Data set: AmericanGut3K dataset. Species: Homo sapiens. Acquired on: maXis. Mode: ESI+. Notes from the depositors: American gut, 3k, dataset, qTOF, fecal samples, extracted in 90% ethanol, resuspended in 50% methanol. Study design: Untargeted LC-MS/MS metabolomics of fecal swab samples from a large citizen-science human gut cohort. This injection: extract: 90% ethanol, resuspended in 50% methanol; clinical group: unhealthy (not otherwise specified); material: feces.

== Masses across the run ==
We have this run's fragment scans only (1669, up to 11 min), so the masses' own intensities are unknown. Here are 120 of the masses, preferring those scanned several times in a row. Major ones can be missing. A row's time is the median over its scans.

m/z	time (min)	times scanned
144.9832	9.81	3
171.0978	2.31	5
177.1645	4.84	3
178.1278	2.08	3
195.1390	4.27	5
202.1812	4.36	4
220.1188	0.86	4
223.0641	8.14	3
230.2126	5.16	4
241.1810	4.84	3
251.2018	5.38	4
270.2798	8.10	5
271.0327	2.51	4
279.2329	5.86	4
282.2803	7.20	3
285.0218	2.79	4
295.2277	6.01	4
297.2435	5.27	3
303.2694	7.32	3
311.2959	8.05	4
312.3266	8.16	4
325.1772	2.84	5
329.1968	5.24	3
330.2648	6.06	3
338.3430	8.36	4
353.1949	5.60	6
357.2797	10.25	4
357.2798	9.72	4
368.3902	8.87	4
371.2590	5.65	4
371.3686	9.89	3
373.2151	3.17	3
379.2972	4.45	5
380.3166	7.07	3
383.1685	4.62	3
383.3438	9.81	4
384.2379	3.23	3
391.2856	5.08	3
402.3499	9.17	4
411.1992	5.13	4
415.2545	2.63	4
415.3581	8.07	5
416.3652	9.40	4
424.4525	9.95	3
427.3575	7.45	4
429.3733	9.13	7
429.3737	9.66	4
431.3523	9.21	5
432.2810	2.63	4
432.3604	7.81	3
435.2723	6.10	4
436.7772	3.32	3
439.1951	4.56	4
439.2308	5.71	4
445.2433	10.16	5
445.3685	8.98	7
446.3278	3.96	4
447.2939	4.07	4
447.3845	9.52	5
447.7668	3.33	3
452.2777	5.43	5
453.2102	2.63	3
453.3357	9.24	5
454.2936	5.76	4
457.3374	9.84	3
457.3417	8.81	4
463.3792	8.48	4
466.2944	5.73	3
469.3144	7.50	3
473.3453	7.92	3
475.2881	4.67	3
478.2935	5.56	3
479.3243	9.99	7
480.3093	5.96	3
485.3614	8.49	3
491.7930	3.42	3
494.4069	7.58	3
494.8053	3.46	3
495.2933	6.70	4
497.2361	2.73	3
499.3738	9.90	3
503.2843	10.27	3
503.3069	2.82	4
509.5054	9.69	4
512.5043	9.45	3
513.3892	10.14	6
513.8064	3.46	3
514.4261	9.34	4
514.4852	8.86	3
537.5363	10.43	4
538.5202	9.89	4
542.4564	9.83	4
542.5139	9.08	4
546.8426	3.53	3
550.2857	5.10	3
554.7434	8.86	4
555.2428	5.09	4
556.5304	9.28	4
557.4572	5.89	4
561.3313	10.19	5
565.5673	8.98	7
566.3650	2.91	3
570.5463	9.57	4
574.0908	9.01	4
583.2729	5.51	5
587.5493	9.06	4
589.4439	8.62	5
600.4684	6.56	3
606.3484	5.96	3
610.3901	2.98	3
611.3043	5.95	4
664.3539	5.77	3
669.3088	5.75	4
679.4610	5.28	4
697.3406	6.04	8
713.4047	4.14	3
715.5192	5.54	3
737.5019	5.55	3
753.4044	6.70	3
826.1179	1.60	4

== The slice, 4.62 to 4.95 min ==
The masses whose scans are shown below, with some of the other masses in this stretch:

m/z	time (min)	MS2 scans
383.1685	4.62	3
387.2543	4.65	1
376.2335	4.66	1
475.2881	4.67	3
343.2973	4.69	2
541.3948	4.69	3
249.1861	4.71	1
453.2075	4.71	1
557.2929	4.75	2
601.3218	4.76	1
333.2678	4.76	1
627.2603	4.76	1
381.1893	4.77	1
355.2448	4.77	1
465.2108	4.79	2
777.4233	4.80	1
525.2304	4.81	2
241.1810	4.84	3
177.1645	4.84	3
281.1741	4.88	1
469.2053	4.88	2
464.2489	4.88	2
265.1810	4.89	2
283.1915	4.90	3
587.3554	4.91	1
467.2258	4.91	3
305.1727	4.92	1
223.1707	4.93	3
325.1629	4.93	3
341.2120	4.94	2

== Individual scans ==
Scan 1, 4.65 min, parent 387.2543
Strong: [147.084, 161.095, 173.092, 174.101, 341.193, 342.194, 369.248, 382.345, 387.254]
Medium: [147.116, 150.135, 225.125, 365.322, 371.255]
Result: Tentative composition C24H35O4+.

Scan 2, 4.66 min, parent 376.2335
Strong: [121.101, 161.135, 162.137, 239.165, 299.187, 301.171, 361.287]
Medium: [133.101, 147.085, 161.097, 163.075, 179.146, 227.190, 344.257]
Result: Ion formula C18H34NO7+; adduct and structure open. This scan alone may not settle the call.

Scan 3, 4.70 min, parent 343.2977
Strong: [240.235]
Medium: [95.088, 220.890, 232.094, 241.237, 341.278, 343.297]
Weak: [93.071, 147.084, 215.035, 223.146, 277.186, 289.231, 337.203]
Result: Ion formula C19H39N2O3+; adduct and structure open. This scan alone may not settle the call. Much of the strong signal is not assigned to this ion.

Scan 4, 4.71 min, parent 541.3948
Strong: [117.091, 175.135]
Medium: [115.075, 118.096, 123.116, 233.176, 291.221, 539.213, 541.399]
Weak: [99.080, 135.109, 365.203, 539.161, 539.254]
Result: [M+H]+ of C27H56O10, probably PPG (9), CC(O)COC(C)COC(C)COC(C)COC(C)COC(C)COC(C)COC(C)COC(C)CO. Estimated probability 0.83. Likely class: Organooxygen compounds.
Peaks:
m/z 115.075 C6H11O2+
m/z 117.091 C6H13O2+
m/z 123.116 C9H15+
m/z 233.176 C12H25O4+
m/z 541.399 precursor
Candidates for C27H56O10 [M+H]+, with the chance of each:
PPG (9), CC(O)COC(C)COC(C)COC(C)COC(C)COC(C)COC(C)COC(C)COC(C)CO: 0.83
something else: 0.17

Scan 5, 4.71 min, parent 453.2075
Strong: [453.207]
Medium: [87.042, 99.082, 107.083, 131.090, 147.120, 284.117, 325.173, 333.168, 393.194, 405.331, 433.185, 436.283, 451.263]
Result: Not annotated.

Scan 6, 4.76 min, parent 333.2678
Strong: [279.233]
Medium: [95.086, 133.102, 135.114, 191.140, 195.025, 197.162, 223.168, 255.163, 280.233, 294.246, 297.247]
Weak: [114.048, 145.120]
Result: Precursor loses 2 H2O to 297.247. Small ions: 133.102 C10H13+, 95.086 C7H11+.

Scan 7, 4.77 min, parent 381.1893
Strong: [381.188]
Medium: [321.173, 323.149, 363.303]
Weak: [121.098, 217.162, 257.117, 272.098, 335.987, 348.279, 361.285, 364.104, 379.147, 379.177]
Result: Tentative composition C18H30NaO7+.

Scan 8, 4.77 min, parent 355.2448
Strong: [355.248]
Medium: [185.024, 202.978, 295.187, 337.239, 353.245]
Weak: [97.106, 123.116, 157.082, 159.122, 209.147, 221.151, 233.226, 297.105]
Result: Tentative composition C18H36NaO5+. Another ion of the same compound would help confirm this.

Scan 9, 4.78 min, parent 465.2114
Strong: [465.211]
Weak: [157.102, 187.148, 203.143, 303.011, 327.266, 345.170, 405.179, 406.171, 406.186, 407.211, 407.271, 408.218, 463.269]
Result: Tentative composition C22H34NaO9+. This scan alone may not settle the call.

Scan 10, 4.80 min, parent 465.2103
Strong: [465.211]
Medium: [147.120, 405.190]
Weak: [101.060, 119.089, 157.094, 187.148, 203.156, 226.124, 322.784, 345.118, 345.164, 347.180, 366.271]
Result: Tentative composition C22H34NaO9+. This scan alone may not settle the call.

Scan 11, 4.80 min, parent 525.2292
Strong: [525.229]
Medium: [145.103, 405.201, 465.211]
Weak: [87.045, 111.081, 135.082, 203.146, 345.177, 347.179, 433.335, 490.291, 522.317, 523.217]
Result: Tentative composition C24H38NaO11+. This scan alone may not settle the call.

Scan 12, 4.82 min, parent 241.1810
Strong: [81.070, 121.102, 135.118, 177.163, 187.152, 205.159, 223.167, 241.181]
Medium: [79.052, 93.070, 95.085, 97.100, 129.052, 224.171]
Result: Tentative composition C14H25O3+. This scan alone may not settle the call.

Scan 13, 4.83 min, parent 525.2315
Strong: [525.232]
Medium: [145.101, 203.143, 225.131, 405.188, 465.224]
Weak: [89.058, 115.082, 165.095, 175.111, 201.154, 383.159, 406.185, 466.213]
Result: Tentative composition C24H38NaO11+. This scan alone may not settle the call.

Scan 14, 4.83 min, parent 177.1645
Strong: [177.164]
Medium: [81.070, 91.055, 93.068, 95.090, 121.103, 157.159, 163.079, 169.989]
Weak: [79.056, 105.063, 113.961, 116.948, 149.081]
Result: Tentative composition C13H21+.

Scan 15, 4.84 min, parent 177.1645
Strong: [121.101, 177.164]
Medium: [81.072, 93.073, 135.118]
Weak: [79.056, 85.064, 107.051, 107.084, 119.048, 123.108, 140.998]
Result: Ion formula C13H21+; adduct and structure open. Estimated probability 0.95.
Peaks:
m/z 121.101 C9H13+ (C4H8 lost)
m/z 135.118 C10H15+ (C3H6 lost)
m/z 177.164 precursor

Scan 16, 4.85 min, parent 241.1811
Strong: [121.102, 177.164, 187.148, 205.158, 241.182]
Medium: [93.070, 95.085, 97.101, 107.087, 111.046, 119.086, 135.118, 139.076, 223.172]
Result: Ion formula C14H25O3+; adduct and structure open. Estimated probability 1.00.
Peaks:
m/z 93.070 C7H9+ (C7H16O3 lost)
m/z 95.085 C7H11+ (C7H14O3 lost)
m/z 97.101 C7H13+ (C7H12O3 lost)
m/z 119.086 C9H11+
m/z 121.102 C9H13+ (C5H12O3 lost)
m/z 139.076 C8H11O2+ (C6H14O lost)
m/z 177.164 C13H21+ (CH2O2 + H2O lost)
m/z 187.148 C14H19+ (3 H2O lost)
m/z 205.158 C14H21O+ (2 H2O lost)
m/z 241.182 precursor

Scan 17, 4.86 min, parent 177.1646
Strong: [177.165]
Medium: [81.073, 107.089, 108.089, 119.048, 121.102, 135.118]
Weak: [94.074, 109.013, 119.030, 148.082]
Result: Tentative composition C13H21+.

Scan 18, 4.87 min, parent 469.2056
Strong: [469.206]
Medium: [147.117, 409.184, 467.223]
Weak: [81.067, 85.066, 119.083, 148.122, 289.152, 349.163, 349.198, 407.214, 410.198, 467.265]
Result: Tentative composition C21H34NaO10+. Estimated probability 0.76.
Peaks:
m/z 85.066 C5H9O+
m/z 147.117 C11H15+
m/z 349.163 C17H26NaO6+ (C4H8O4 lost)
m/z 349.198 C18H30NaO5+ (C3H4O5 lost)
m/z 409.184 C19H30NaO8+ (C2H4O2 lost)
m/z 469.206 precursor

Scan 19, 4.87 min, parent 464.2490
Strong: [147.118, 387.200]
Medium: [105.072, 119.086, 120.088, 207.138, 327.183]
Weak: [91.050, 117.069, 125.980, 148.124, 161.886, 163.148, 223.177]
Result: Tentative composition C21H38NO10+. This scan alone may not settle the call. Estimated probability 0.81.
Peaks:
m/z 117.069 C9H9+
m/z 119.086 C9H11+
m/z 147.118 C11H15+
m/z 163.148 C12H19+
m/z 207.138 C13H19O2+
m/z 327.183 C20H25NO3+•
m/z 387.200 C19H31O8+ (C2H7NO2 lost)

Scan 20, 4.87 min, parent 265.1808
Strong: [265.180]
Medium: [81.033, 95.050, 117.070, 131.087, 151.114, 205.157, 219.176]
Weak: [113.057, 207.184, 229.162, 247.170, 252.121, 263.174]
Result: Tentative composition C16H25O3+.

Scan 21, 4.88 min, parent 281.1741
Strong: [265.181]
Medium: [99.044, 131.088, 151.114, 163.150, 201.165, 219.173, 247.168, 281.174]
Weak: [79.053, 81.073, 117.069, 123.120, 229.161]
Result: Tentative composition C14H26NaO4+. This scan alone may not settle the call. Much of the strong signal is not assigned to this ion.

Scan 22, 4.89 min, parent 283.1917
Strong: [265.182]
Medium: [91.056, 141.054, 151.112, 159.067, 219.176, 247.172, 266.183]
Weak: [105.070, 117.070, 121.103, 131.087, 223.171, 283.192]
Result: Tentative composition C16H27O4+.

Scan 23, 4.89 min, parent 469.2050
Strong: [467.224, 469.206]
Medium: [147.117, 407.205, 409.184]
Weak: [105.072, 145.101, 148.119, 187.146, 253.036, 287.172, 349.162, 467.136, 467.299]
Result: Tentative composition C21H34NaO10+. This scan alone may not settle the call. Estimated probability 0.78.
Peaks:
m/z 145.101 C11H13+
m/z 147.117 C11H15+
m/z 253.036 C11H9O7+
m/z 349.162 C17H26NaO6+ (C4H8O4 lost)
m/z 407.205 C20H32NaO7+ (CH2O3 lost)
m/z 409.184 C19H30NaO8+ (C2H4O2 lost)
m/z 469.206 precursor

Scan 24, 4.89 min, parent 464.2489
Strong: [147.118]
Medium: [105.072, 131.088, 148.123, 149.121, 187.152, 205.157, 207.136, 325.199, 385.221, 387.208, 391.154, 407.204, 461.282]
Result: Tentative composition C21H38NO10+. This scan alone may not settle the call. Much of the strong signal is not assigned to this ion.

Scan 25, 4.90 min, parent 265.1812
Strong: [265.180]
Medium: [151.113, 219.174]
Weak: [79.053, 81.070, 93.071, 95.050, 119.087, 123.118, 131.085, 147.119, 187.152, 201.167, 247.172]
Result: Tentative composition C16H25O3+. Estimated probability 0.89.
Peaks:
m/z 81.070 C6H9+ (C10H16O3 lost)
m/z 95.050 C6H7O+ (C10H18O2 lost)
m/z 119.087 C9H11+ (C7H14O3 lost)
m/z 123.118 C9H15+ (C7H10O3 lost)
m/z 219.174 C15H23O+ (CH2O2 lost)
m/z 265.180 precursor

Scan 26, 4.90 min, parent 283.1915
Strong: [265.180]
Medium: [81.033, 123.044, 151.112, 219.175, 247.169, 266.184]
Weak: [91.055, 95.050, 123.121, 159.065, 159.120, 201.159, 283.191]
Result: Ion formula C16H27O4+; adduct and structure open. Estimated probability 0.95.
Peaks:
m/z 81.033 C5H5O+
m/z 91.055 C7H7+ (C9H20O4 lost)
m/z 95.050 C6H7O+ (C10H20O3 lost)
m/z 123.044 C7H7O2+ (C9H20O2 lost)
m/z 151.112 C10H15O+ (C6H12O3 lost)
m/z 159.065 C7H11O4+ (C9H16 lost)
m/z 219.175 C15H23O+ (CH2O2 + H2O lost)
m/z 247.169 C16H23O2+ (2 H2O lost)
m/z 265.180 C16H25O3+ (H2O lost)
m/z 283.191 precursor
Candidates for C16H26O4 [M+H]+, with the chance of each:
CC1CCC2C(C)C(C)OC3OC4(C)CCC1C32OO4: 0.38
CC1CCOC2OC3(C)CCC4C(C)CCC1C24OO3: 0.13
Plymuthipyranone A, CCCCCCCC1CC(=O)C(=C(O)CCC)C(=O)O1: 0.06
something else: 0.43

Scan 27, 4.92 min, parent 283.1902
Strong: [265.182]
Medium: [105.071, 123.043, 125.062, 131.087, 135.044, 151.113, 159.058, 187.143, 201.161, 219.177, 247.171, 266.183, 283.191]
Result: Tentative composition C16H27O4+. Estimated probability 0.82.
Peaks:
m/z 131.087 C10H11+
m/z 135.044 C8H7O2+
m/z 247.171 C16H23O2+ (2 H2O lost)
m/z 265.182 C16H25O3+ (H2O lost)
m/z 283.191 precursor

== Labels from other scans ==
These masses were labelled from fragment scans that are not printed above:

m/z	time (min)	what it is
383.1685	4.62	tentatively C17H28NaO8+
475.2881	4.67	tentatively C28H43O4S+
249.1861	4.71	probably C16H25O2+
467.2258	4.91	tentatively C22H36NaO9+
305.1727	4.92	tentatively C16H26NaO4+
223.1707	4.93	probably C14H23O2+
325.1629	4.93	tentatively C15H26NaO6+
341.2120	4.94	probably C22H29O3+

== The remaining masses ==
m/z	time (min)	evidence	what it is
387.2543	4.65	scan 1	tentatively C24H35O4+
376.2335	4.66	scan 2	probably C18H34NO7+
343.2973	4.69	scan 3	probably C19H39N2O3+ (the spectrum may be mixed)
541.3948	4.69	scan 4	likely PPG (9), C27H56O10 [M+H]+, usually a lab contaminant
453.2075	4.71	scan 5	unknown
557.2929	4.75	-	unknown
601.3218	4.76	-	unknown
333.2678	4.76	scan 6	unknown
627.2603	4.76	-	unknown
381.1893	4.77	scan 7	tentatively C18H30NaO7+
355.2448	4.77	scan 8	tentatively C18H36NaO5+
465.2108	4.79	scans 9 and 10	tentatively C22H34NaO9+
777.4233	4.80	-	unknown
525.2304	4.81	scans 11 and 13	tentatively C24H38NaO11+
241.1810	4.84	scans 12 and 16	tentatively C14H25O3+
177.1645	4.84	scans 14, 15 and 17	tentatively C13H21+
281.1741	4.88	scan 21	tentatively C14H26NaO4+ (the spectrum may be mixed)
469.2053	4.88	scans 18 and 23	tentatively C21H34NaO10+
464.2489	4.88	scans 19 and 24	tentatively C21H38NO10+
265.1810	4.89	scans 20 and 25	tentatively C16H25O3+
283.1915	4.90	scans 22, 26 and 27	tentatively C16H27O4+
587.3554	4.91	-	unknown